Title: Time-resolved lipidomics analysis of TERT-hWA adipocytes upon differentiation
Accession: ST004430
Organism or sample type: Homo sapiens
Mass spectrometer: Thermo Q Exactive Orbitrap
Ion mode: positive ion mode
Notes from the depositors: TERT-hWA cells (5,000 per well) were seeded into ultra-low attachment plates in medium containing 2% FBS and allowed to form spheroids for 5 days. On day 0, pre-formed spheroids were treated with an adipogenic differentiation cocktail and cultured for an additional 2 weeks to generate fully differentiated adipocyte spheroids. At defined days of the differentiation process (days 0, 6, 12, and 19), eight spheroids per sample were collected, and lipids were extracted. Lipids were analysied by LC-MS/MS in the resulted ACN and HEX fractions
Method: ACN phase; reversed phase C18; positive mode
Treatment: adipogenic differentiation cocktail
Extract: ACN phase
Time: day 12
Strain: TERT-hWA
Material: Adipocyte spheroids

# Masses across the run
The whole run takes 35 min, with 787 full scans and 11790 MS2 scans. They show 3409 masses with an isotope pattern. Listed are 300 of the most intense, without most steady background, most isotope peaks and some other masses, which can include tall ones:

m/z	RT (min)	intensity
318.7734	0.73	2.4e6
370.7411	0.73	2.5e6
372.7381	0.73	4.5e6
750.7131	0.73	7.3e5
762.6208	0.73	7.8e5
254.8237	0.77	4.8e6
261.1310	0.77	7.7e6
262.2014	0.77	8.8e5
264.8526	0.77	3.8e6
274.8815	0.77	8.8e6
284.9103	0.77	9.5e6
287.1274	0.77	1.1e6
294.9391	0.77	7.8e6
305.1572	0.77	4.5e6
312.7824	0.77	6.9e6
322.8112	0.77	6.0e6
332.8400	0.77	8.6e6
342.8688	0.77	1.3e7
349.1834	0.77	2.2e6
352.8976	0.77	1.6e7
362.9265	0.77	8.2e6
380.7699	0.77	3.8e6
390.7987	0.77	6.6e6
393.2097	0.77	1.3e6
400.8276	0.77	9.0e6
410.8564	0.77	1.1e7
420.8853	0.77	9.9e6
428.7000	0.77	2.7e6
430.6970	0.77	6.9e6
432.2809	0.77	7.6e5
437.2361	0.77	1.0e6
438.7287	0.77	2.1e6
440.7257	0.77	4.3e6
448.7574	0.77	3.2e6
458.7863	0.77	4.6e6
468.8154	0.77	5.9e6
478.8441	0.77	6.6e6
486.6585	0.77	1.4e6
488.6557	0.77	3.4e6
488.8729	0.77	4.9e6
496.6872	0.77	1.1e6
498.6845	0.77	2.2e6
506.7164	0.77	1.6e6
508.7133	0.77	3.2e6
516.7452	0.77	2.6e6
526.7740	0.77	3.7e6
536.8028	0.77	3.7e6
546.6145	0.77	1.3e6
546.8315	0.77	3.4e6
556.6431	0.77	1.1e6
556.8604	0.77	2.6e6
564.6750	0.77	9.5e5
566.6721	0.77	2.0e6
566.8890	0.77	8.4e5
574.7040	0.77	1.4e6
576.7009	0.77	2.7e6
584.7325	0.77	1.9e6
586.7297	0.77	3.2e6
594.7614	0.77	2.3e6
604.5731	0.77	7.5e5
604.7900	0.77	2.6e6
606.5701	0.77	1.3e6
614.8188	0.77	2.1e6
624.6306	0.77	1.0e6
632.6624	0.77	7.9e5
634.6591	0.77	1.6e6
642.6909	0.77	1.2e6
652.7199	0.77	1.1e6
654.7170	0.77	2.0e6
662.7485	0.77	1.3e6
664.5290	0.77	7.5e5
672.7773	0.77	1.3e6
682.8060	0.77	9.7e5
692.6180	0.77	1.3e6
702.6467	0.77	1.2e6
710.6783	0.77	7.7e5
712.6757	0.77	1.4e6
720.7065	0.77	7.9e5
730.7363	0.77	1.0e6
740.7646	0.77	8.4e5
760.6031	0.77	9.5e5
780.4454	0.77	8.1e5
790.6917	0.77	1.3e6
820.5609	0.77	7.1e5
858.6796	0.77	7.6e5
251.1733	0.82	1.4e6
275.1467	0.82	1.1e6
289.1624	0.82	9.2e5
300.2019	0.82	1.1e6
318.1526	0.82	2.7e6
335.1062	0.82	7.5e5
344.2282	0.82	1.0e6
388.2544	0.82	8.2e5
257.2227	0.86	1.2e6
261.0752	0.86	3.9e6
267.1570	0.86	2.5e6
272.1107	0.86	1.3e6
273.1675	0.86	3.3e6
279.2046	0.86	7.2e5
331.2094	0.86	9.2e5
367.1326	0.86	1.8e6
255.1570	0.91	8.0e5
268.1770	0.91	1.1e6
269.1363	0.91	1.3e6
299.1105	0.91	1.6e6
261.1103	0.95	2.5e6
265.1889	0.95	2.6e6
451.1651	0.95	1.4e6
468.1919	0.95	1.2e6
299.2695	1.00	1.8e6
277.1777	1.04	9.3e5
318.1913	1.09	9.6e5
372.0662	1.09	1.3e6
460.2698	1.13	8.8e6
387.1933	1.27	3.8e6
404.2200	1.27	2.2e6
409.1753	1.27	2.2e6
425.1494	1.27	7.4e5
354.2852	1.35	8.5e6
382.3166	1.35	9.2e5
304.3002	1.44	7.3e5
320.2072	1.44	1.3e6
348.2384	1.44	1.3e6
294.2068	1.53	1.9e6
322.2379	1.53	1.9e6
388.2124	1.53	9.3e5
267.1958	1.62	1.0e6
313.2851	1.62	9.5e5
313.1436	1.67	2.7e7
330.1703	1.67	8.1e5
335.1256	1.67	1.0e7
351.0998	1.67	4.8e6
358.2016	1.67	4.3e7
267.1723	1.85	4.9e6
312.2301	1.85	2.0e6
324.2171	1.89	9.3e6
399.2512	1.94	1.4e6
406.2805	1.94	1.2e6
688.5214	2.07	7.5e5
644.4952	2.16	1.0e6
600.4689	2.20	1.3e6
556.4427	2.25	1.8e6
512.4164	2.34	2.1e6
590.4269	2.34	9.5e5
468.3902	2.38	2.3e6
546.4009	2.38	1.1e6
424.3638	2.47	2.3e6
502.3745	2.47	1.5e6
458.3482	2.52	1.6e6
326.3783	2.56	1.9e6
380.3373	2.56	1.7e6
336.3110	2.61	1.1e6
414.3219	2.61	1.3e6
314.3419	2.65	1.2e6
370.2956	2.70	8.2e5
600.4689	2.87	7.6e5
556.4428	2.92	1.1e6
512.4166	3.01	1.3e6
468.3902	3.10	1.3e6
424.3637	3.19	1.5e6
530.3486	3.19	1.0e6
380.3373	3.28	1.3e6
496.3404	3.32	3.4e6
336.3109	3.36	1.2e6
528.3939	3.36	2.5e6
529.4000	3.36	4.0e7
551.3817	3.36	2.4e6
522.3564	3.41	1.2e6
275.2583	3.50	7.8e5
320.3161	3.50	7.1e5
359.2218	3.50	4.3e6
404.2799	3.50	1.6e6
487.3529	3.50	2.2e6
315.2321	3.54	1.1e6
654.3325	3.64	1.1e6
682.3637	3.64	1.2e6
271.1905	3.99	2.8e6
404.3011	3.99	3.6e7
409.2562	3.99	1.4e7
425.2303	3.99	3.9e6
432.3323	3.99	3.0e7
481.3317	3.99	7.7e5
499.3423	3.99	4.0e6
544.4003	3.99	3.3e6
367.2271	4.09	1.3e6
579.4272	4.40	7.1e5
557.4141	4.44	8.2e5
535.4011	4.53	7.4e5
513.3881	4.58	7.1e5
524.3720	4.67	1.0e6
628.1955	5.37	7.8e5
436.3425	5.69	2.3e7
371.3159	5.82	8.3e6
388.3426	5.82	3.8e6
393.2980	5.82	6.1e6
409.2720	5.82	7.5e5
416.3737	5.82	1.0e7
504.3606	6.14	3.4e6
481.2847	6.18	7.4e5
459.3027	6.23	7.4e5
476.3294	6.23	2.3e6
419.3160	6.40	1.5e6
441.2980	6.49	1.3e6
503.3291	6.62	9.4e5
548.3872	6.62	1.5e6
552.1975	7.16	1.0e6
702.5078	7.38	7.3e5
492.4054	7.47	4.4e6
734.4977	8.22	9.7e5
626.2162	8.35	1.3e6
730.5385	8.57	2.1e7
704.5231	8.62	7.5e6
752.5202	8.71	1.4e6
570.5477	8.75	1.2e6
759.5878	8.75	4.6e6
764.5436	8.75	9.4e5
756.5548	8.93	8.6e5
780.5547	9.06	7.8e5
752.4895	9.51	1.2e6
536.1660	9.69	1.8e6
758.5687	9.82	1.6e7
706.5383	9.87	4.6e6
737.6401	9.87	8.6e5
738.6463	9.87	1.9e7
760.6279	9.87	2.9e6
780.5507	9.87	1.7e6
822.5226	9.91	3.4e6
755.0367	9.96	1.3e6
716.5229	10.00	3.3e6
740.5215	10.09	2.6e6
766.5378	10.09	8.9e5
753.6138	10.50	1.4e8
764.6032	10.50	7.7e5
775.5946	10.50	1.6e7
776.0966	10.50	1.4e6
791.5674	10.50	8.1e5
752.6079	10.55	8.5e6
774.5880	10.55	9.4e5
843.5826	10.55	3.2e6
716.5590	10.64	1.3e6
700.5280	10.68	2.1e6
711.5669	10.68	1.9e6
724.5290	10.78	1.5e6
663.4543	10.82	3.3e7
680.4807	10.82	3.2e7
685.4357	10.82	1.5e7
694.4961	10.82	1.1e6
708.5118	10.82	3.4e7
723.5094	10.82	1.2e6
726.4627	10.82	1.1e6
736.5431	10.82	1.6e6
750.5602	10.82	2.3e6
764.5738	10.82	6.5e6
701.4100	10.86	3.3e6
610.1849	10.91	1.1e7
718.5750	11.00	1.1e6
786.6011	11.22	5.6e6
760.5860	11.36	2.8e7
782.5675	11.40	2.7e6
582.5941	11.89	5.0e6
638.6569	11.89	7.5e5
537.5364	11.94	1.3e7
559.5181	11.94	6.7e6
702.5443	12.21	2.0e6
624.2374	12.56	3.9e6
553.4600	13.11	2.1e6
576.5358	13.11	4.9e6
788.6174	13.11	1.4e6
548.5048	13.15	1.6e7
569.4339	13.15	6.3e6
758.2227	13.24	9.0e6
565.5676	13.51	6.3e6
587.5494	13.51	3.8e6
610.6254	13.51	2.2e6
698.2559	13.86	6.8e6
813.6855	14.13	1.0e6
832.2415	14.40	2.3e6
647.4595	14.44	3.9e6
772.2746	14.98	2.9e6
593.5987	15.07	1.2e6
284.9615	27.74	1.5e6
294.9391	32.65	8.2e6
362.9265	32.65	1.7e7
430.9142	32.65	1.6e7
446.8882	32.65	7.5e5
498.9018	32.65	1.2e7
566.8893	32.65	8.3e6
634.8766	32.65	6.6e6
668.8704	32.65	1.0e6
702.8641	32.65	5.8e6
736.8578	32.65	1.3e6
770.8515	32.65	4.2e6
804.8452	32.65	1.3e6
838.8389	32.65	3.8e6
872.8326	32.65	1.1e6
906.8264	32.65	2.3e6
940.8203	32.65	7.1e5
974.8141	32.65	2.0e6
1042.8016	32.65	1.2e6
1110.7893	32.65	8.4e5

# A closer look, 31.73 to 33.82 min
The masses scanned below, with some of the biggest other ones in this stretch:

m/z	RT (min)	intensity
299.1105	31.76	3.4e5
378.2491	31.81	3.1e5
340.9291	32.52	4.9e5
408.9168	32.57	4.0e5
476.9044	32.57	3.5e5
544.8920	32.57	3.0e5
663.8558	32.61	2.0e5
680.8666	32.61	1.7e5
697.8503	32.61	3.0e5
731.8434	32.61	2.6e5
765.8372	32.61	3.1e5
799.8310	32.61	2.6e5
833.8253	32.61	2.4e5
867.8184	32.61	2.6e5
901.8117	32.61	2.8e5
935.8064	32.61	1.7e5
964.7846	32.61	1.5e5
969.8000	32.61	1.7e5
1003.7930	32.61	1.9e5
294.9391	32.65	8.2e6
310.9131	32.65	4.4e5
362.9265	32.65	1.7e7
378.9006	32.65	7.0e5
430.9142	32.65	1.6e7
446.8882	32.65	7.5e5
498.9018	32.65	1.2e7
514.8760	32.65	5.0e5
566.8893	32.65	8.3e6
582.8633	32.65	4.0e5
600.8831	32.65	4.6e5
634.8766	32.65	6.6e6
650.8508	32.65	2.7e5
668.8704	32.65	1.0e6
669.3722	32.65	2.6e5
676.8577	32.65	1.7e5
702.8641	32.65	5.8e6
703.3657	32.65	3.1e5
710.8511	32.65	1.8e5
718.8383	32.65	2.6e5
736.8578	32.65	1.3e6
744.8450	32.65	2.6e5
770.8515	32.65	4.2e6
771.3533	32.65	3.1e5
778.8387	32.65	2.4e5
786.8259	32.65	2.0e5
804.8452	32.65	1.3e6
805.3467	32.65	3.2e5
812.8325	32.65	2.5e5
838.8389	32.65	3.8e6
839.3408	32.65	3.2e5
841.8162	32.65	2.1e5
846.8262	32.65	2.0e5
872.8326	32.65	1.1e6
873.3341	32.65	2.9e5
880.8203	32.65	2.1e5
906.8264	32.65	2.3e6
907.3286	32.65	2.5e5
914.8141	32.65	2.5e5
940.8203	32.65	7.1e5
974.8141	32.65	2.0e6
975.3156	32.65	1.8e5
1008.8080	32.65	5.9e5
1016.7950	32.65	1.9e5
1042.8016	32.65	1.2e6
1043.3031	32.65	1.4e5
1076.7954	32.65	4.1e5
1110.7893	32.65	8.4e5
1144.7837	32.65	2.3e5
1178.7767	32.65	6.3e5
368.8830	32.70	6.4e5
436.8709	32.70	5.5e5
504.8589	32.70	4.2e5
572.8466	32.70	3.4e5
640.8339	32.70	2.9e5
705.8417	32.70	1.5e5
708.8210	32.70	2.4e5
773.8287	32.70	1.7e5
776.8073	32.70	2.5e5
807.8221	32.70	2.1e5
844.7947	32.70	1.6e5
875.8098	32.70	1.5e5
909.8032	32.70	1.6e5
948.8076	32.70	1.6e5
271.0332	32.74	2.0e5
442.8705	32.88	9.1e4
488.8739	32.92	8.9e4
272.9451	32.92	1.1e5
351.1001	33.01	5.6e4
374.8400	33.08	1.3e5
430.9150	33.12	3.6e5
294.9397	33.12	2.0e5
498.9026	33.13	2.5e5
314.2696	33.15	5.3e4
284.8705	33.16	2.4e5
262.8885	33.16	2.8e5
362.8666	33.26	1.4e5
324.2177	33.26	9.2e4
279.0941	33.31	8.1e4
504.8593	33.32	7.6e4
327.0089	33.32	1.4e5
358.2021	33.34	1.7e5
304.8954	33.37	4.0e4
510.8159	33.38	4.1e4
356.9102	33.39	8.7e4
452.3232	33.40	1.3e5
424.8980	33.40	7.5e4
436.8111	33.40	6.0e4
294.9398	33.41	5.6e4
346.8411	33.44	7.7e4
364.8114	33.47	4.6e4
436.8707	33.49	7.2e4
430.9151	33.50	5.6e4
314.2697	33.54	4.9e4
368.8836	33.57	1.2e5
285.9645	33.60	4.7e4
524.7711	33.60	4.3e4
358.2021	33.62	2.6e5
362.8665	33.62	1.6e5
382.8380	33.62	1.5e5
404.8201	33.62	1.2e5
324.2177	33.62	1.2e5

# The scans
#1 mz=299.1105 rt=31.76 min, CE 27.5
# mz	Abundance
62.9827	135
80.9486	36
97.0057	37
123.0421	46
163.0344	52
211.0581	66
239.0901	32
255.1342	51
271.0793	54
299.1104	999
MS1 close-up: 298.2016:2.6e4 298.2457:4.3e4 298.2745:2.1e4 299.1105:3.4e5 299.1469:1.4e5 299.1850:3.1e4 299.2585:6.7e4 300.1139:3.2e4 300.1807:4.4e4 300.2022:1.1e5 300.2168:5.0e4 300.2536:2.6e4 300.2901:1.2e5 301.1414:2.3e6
Precursor loses C2H4 to 271.0793, C2H4O2 to 239.0901. Assigned ions: 271.0793 C10H16NaO7+, 239.0901 C10H16NaO5+, 211.0581 C8H12NaO5+, 123.0421 C5H8NaO2+. Composition C12H20NaO7+; not identified further.

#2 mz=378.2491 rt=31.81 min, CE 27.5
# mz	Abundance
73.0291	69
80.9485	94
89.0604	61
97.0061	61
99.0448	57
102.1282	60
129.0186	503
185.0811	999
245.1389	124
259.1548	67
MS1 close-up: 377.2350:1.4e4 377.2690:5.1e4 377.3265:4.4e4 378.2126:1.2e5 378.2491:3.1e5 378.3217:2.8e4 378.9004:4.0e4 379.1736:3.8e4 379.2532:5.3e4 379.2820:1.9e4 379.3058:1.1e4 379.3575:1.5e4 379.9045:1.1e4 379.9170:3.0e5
Assigned product ions: 259.1548 C13H23O5+, 245.1389 C12H21O5+, 185.0811 C9H13O4+, 129.0186 C5H5O4+, 89.0604 C4H9O2+, 73.0291 C3H5O2+. Likely Tributyl citrate, CCCCOC(=O)CC(O)(CC(=O)OCCCC)C(=O)OCCCC (C18H32O7, [M+NH4]+).
Structure candidates for C18H32O7 [M+NH4]+, most likely first: 0.78 Tributyl citrate, CCCCOC(=O)CC(O)(CC(=O)OCCCC)C(=O)OCCCC | 0.05 tris(2-methylpropyl) 2-hydroxypropane-1,2,3-tricarboxylate, CC(C)COC(=O)CC(O)(CC(=O)OCC(C)C)C(=O)OCC(C)C | 0.17 something else

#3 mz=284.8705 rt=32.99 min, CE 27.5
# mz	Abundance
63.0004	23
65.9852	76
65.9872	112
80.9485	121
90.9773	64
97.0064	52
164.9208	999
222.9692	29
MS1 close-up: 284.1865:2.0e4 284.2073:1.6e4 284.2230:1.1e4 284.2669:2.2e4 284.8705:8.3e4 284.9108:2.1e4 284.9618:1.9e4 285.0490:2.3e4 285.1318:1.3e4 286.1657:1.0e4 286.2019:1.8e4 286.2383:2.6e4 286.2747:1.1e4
Likely inorganic or metal-containing ion. The spectrum may be mixed.

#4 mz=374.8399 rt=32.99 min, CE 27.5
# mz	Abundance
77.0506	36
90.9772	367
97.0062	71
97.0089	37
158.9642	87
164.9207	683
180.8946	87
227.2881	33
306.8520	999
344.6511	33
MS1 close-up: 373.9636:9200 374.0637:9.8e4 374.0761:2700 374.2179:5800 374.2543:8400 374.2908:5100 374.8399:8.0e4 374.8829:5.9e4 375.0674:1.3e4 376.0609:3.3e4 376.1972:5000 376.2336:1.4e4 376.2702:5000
Likely inorganic or metal-containing ion.

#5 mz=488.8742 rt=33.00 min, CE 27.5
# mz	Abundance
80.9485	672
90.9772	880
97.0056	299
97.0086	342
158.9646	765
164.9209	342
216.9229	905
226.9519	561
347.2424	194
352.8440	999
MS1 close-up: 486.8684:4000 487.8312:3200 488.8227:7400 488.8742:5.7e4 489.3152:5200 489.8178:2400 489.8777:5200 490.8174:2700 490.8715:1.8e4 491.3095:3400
Likely inorganic or metal-containing ion.

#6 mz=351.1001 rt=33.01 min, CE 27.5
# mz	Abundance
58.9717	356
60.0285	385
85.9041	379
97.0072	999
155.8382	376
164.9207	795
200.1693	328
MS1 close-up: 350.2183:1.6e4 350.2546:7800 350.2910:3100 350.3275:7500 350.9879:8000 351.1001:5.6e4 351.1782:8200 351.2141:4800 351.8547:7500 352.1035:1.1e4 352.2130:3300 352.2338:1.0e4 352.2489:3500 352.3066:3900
Tentative composition C19H20KO4+. Another ion of the same compound would help confirm this. Much of the strong signal is not assigned to this ion.

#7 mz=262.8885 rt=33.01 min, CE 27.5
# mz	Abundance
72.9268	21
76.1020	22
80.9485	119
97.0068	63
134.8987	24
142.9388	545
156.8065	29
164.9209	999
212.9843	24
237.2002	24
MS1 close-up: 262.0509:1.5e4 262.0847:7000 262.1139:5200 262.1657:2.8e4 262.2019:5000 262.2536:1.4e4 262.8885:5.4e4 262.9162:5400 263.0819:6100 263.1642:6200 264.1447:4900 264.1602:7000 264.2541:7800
Likely inorganic or metal-containing ion.

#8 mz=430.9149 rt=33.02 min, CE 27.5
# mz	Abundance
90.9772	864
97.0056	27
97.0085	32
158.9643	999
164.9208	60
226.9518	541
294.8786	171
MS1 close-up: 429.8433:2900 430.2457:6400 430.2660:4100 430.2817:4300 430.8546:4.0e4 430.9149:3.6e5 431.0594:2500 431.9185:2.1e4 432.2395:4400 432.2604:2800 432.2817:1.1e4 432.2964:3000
Likely salt cluster ion.

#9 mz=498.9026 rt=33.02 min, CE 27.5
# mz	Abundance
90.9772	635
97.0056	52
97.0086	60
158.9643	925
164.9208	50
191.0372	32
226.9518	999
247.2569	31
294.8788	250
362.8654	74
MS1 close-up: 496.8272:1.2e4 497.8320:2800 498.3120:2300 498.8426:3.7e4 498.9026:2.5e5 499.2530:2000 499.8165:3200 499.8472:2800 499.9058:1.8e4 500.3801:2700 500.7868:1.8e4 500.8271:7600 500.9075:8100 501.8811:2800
Likely salt cluster ion.

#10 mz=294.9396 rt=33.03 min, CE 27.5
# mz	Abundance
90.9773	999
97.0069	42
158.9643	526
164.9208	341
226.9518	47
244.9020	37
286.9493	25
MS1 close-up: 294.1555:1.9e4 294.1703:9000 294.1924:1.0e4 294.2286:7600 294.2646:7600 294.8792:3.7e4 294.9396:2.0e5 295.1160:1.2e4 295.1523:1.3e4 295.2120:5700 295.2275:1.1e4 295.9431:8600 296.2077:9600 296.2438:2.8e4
Likely salt cluster ion.

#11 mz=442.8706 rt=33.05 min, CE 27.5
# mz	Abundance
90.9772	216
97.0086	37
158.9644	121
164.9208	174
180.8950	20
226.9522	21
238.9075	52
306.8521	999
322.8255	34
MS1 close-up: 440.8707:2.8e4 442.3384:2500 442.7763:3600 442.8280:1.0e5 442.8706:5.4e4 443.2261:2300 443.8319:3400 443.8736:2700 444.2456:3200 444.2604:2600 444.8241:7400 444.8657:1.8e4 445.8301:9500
Likely inorganic or metal-containing ion. The spectrum may be mixed.

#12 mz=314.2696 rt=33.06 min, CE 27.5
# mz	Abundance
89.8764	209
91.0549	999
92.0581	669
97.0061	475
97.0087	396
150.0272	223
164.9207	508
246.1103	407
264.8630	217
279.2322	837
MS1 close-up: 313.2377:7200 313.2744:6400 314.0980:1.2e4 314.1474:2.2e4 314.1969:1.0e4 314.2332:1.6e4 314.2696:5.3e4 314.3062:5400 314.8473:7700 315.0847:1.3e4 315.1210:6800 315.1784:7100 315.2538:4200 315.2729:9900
Precursor loses H2O + NH3 to 279.2322. Tentative composition C18H36NO3+. This scan alone may not settle the call. Much of the strong signal is not assigned to this ion. The spectrum may be mixed.

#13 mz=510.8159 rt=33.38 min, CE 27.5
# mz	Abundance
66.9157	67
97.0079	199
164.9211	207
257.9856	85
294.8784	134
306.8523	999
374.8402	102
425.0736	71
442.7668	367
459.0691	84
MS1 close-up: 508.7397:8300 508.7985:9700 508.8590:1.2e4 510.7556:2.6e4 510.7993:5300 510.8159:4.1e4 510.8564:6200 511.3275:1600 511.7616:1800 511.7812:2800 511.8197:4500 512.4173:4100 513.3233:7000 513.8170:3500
Likely inorganic or metal-containing ion.

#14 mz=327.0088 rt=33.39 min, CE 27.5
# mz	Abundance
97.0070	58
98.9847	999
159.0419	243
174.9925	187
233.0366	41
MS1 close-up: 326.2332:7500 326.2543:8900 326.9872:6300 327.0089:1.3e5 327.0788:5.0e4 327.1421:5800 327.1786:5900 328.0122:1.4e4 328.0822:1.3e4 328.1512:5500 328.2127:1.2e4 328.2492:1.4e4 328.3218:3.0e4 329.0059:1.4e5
Tentative composition C9H19Cl3O4P+.

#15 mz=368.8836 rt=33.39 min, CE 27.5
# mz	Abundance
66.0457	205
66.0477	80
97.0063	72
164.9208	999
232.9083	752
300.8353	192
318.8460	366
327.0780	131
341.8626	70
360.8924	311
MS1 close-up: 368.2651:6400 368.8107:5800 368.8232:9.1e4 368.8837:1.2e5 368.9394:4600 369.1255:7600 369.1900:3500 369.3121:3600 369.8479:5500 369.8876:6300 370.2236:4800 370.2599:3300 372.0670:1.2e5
Likely inorganic or metal-containing ion. The spectrum may be mixed.

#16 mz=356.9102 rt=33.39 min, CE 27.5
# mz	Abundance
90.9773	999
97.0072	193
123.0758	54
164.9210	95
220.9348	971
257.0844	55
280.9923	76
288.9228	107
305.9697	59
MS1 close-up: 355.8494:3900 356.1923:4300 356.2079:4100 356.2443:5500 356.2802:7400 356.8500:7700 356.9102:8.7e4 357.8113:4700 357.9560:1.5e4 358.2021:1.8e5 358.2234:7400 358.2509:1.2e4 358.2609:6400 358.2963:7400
Likely inorganic or metal-containing ion. This scan alone may not settle the call.

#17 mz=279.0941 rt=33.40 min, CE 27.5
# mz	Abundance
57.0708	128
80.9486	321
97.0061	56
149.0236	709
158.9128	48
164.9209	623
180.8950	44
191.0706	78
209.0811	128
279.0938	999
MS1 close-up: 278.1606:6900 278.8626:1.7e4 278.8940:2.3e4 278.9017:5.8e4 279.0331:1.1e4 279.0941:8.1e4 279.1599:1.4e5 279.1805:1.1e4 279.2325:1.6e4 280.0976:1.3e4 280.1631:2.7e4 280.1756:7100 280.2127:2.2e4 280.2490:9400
Tentative composition C18H16OP+. Much of the strong signal is not assigned to this ion. The spectrum may be mixed.

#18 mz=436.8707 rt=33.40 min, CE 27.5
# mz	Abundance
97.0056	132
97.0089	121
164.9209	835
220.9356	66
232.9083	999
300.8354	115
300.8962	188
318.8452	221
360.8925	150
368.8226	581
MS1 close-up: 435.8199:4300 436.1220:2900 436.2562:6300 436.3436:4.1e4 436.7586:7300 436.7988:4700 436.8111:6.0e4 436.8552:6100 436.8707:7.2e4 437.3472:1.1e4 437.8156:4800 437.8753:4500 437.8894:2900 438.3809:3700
Likely inorganic or metal-containing ion. The spectrum may be mixed.

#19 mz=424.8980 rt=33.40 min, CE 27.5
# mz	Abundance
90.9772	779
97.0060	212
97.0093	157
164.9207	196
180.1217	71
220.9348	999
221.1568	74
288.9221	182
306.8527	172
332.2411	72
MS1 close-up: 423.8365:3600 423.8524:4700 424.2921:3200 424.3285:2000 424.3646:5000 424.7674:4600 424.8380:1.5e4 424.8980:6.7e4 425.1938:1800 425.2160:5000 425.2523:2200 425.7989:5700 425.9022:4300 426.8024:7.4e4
Likely inorganic or metal-containing ion. This scan alone may not settle the call.

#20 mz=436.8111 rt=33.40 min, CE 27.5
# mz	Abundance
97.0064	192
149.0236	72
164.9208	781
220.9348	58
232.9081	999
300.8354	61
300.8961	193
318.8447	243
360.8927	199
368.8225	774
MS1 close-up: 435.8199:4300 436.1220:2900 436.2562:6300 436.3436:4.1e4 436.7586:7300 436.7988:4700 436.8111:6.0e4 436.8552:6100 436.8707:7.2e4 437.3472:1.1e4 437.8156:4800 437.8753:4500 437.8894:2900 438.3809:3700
Likely inorganic or metal-containing ion. The spectrum may be mixed.

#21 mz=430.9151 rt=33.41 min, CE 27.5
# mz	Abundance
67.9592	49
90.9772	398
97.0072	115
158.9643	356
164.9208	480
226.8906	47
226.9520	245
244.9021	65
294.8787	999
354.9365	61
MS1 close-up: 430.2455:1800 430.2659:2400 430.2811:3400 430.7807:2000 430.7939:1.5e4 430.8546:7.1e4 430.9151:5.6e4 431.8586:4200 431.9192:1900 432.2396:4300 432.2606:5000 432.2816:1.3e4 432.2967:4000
Likely salt cluster ion. The spectrum may be mixed.

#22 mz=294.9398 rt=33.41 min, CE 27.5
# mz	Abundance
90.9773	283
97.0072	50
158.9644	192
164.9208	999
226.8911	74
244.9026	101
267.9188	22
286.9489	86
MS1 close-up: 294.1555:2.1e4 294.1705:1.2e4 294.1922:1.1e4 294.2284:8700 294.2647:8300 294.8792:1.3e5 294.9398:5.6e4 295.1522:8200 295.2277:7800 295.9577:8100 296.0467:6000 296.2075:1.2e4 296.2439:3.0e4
Likely salt cluster ion. This scan alone may not settle the call. The spectrum may be mixed.

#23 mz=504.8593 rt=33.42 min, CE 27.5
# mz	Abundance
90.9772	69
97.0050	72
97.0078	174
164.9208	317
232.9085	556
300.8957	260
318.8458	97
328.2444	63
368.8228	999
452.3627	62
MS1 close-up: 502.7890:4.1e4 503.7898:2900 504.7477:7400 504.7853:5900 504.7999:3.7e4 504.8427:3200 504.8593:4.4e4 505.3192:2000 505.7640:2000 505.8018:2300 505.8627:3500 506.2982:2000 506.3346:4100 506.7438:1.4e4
Likely inorganic or metal-containing ion. This scan alone may not settle the call. The spectrum may be mixed.

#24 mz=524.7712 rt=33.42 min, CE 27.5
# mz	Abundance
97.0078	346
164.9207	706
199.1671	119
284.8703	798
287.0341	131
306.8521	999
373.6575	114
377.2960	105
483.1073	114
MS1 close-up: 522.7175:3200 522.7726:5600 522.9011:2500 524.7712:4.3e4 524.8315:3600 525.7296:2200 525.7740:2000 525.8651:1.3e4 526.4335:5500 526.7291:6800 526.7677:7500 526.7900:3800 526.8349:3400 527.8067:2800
Likely inorganic or metal-containing ion.

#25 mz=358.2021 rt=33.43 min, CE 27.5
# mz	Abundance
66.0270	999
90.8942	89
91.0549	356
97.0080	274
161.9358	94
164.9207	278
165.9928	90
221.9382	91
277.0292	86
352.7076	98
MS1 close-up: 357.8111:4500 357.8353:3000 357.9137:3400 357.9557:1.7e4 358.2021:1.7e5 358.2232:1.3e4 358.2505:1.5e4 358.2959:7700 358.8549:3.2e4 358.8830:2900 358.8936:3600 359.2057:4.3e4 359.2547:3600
Tentative composition C21H28NO4+. This scan alone may not settle the call. Much of the strong signal is not assigned to this ion.

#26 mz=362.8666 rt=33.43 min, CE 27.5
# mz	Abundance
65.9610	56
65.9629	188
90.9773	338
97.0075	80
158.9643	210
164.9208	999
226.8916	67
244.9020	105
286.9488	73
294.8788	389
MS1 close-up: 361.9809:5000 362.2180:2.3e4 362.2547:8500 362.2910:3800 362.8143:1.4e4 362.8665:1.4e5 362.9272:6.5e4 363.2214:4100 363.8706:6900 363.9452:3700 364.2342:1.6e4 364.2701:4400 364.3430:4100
Likely inorganic or metal-containing ion.

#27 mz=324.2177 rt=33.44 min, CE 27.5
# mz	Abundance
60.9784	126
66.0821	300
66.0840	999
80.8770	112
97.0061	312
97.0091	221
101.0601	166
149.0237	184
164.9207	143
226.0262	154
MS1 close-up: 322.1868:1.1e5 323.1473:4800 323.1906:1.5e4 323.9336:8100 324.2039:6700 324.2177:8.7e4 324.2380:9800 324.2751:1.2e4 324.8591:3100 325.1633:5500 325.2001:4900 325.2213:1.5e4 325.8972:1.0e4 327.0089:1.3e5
Composition C18H30NO4+; not identified further. This scan alone may not settle the call. Much of the strong signal is not assigned to this ion.

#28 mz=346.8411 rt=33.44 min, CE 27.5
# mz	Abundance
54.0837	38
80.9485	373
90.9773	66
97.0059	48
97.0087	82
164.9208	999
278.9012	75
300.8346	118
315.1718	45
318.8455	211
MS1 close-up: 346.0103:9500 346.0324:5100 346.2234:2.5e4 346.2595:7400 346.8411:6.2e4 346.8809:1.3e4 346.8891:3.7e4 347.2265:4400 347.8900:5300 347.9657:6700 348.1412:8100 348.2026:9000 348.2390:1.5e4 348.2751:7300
Likely inorganic or metal-containing ion.

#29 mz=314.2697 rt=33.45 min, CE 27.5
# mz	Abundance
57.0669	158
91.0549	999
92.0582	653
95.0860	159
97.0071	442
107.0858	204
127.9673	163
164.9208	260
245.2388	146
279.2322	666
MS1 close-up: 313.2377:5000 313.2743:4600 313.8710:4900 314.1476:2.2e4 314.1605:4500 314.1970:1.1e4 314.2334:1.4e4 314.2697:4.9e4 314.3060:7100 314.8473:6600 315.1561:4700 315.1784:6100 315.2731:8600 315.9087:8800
Precursor loses H2O + NH3 to 279.2322. Fragment formulas: 279.2322 C18H31O2+, 91.0549 C7H7+. A weak lead: FA 18:2;O, C18H32O3, [M+NH4]+. The spectrum may be mixed.

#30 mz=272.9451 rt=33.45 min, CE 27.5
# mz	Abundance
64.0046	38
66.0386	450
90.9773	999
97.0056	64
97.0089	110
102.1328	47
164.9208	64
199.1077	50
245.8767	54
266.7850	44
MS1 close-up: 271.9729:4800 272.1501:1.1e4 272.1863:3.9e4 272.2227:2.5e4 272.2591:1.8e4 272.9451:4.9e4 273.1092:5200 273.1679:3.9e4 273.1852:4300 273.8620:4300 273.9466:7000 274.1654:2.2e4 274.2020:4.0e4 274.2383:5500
Likely inorganic or metal-containing ion. This scan alone may not settle the call. The spectrum may be mixed.

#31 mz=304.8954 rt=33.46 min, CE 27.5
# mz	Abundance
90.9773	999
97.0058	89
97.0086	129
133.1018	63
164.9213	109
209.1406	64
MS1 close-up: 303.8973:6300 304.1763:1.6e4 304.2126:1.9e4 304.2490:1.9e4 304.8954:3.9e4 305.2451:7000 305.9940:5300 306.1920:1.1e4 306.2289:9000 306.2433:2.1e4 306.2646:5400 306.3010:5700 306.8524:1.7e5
Likely inorganic or metal-containing ion. This scan alone may not settle the call.

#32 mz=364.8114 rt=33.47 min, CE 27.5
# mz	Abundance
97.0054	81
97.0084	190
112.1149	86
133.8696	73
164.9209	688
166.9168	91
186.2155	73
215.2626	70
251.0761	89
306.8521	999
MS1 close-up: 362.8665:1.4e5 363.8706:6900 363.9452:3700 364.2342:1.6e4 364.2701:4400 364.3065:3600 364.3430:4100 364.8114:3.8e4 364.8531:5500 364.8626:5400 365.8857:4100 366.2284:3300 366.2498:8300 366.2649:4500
Likely inorganic or metal-containing ion.

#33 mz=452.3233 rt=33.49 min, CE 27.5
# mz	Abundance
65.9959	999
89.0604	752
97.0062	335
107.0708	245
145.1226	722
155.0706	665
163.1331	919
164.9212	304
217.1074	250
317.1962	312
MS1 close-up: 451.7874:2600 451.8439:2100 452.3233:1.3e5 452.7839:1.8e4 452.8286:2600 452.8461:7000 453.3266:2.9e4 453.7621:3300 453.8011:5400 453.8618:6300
Fragment formulas: 217.1074 C10H17O5+, 163.1331 C8H19O3+, 155.0706 C8H11O3+, 145.1226 C8H17O2+, 107.0708 C4H11O3+, 89.0604 C4H9O2+. Tentatively Bis[2-(2-butoxyethoxy)ethyl] hexandioate, CCCCOCCOCCOC(=O)CCCCC(=O)OCCOCCOCCCC (C22H42O8, [M+NH4]+).
Structure candidates for C22H42O8 [M+NH4]+, most likely first: 0.66 Bis[2-(2-butoxyethoxy)ethyl] hexandioate, CCCCOCCOCCOC(=O)CCCCC(=O)OCCOCCOCCCC | 0.34 something else

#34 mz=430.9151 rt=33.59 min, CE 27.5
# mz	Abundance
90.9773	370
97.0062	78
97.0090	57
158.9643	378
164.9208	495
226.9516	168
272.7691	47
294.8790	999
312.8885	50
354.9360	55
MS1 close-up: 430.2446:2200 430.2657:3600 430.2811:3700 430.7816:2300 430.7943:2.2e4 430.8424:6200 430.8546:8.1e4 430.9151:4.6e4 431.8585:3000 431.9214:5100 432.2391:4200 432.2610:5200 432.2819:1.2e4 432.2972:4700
Likely salt cluster ion. The spectrum may be mixed.

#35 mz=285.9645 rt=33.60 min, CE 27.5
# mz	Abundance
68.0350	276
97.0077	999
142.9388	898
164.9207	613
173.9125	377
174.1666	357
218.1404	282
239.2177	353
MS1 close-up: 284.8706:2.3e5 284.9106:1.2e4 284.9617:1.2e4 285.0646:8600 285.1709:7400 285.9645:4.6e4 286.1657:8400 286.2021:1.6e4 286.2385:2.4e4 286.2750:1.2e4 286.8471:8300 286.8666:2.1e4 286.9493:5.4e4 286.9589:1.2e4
Likely inorganic or metal-containing ion. This scan alone may not settle the call. The spectrum may be mixed.

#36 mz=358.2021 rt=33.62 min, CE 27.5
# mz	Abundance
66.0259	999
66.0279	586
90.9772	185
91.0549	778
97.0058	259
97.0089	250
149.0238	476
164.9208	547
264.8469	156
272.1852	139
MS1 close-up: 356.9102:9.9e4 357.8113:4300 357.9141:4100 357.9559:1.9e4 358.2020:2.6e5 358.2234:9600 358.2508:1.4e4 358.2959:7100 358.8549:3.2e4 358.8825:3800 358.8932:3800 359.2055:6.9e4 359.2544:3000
Tentative composition C21H28NO4+. This scan alone may not settle the call. Much of the strong signal is not assigned to this ion.

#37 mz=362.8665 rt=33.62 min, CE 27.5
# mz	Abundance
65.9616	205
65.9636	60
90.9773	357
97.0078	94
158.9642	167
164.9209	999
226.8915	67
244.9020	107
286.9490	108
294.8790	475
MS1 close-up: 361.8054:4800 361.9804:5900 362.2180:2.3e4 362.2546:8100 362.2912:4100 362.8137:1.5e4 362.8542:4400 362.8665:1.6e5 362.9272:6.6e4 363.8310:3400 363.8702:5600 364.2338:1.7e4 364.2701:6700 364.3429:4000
Likely inorganic or metal-containing ion.

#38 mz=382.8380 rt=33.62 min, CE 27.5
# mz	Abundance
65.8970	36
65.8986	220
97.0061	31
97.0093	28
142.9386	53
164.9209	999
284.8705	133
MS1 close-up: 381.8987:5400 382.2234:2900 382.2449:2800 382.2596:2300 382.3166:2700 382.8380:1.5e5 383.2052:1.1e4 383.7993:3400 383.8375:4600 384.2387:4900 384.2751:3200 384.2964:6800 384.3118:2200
Likely inorganic or metal-containing ion.

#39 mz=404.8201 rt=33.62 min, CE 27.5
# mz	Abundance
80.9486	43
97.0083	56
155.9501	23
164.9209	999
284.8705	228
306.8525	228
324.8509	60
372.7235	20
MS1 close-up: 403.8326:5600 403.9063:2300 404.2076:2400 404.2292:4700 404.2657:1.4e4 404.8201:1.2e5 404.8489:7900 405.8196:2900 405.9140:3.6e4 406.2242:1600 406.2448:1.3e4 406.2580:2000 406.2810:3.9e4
Likely inorganic or metal-containing ion.

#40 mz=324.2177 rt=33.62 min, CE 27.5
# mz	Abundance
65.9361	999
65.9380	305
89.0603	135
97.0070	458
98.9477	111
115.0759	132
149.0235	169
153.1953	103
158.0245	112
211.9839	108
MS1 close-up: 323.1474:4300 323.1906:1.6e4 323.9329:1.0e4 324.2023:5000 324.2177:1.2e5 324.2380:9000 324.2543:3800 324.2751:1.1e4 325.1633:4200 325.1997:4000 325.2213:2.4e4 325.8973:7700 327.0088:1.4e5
Composition C18H30NO4+; not identified further. This scan alone may not settle the call. Much of the strong signal is not assigned to this ion.

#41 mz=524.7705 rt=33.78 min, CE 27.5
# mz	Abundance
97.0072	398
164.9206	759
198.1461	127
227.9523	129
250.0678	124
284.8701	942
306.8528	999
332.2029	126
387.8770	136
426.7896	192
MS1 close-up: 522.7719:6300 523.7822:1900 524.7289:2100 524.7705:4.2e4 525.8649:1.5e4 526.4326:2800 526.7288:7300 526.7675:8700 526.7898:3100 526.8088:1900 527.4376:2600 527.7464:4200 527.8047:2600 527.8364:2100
Likely inorganic or metal-containing ion.

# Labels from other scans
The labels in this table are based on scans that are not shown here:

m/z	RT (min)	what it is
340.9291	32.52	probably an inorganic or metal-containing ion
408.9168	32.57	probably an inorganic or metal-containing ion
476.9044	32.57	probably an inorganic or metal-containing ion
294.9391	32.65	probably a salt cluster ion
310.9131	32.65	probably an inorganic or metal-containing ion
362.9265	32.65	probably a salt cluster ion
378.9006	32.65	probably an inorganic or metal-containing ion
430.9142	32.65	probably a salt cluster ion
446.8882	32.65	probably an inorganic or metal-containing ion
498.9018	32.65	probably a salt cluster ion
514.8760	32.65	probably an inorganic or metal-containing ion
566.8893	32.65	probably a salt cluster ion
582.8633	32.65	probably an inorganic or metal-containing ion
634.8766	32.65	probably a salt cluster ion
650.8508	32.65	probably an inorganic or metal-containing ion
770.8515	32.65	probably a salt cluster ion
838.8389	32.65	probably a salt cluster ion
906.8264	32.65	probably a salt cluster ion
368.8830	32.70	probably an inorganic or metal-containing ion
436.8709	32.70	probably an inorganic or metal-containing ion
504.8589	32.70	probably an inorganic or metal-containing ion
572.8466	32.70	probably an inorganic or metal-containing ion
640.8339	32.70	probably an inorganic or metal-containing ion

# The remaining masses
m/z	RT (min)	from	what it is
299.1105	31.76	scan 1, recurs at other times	C12H20NaO7+ (perhaps background, or a peak's tail)
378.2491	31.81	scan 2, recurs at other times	likely Tributyl citrate, C18H32O7 [M+NH4]+, usually a lab contaminant (perhaps background, or a peak's tail)
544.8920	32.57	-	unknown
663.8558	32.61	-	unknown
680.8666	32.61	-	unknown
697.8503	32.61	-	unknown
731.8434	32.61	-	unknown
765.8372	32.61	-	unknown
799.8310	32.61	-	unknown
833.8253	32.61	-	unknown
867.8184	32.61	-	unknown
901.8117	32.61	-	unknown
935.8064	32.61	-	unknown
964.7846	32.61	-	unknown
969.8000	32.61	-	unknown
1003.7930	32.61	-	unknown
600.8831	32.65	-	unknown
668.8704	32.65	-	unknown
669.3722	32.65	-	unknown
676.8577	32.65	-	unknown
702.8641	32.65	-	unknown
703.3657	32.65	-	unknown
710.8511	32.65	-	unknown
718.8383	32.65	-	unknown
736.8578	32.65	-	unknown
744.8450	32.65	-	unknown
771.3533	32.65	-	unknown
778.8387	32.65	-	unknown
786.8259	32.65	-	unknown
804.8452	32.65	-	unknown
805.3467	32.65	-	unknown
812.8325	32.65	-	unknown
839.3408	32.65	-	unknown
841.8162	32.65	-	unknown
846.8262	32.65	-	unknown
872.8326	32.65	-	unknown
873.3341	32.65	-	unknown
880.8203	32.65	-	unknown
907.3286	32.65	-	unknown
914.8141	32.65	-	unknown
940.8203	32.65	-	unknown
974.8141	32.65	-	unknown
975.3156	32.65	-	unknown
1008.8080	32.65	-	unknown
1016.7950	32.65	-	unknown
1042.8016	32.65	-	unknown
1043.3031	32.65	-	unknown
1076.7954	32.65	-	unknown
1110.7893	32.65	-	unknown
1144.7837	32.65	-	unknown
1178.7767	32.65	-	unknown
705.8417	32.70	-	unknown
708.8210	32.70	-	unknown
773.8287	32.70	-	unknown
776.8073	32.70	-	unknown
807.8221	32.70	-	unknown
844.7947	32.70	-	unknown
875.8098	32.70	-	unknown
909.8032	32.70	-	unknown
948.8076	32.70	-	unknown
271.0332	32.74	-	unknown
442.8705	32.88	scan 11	probably an inorganic or metal-containing ion
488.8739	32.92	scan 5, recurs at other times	probably an inorganic or metal-containing ion (perhaps background, or a peak's tail)
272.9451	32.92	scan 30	probably an inorganic or metal-containing ion
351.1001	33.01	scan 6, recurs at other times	tentatively C19H20KO4+ (the spectrum may be mixed) (perhaps background, or a peak's tail)
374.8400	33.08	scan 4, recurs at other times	probably an inorganic or metal-containing ion (perhaps background, or a peak's tail)
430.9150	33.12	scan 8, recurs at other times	probably a salt cluster ion (perhaps background, or a peak's tail)
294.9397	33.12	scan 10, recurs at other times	probably a salt cluster ion (perhaps background, or a peak's tail)
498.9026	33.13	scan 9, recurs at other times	probably a salt cluster ion (perhaps background, or a peak's tail)
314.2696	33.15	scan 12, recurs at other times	tentatively C18H36NO3+ (the spectrum may be mixed) (perhaps background, or a peak's tail)
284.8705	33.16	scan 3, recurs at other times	probably an inorganic or metal-containing ion (perhaps background, or a peak's tail)
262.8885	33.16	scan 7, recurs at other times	probably an inorganic or metal-containing ion (perhaps background, or a peak's tail)
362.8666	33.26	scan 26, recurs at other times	probably an inorganic or metal-containing ion (perhaps background, or a peak's tail)
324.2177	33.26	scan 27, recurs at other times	probably C18H30NO4+ (the spectrum may be mixed) (perhaps background, or a peak's tail)
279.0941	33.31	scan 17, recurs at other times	tentatively C18H16OP+ (the spectrum may be mixed) (perhaps background, or a peak's tail)
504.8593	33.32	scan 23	probably an inorganic or metal-containing ion
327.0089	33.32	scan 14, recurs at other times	tentatively C9H19Cl3O4P+ (perhaps background, or a peak's tail)
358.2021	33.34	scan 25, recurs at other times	tentatively C21H28NO4+ (the spectrum may be mixed) (perhaps background, or a peak's tail)
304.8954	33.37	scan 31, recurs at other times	probably an inorganic or metal-containing ion (perhaps background, or a peak's tail)
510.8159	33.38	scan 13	probably an inorganic or metal-containing ion
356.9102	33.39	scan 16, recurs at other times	probably an inorganic or metal-containing ion (perhaps background, or a peak's tail)
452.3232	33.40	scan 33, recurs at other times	tentatively Bis[2-(2-butoxyethoxy)ethyl] hexandioate, C22H42O8 [M+NH4]+, usually a lab contaminant (perhaps background, or a peak's tail)
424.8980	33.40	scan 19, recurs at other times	probably an inorganic or metal-containing ion (perhaps background, or a peak's tail)
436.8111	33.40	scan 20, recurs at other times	probably an inorganic or metal-containing ion (perhaps background, or a peak's tail)
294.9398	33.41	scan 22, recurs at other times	probably a salt cluster ion (perhaps background, or a peak's tail)
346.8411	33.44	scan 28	probably an inorganic or metal-containing ion
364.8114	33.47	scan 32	probably an inorganic or metal-containing ion
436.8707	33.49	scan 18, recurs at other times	probably an inorganic or metal-containing ion (perhaps background, or a peak's tail)
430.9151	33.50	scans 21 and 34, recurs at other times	probably a salt cluster ion (perhaps background, or a peak's tail)
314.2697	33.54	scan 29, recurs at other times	tentatively FA 18:2;O, C18H32O3 [M+NH4]+ (the spectrum may be mixed) (perhaps background, or a peak's tail)
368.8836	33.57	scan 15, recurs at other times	probably an inorganic or metal-containing ion (perhaps background, or a peak's tail)
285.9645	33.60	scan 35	probably an inorganic or metal-containing ion
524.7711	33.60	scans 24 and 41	probably an inorganic or metal-containing ion
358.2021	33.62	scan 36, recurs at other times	tentatively C21H28NO4+ (the spectrum may be mixed) (perhaps background, or a peak's tail)
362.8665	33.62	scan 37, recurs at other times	probably an inorganic or metal-containing ion (perhaps background, or a peak's tail)
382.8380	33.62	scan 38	probably an inorganic or metal-containing ion
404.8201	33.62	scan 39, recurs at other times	probably an inorganic or metal-containing ion (perhaps background, or a peak's tail)
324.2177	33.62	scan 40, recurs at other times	probably C18H30NO4+ (the spectrum may be mixed) (perhaps background, or a peak's tail)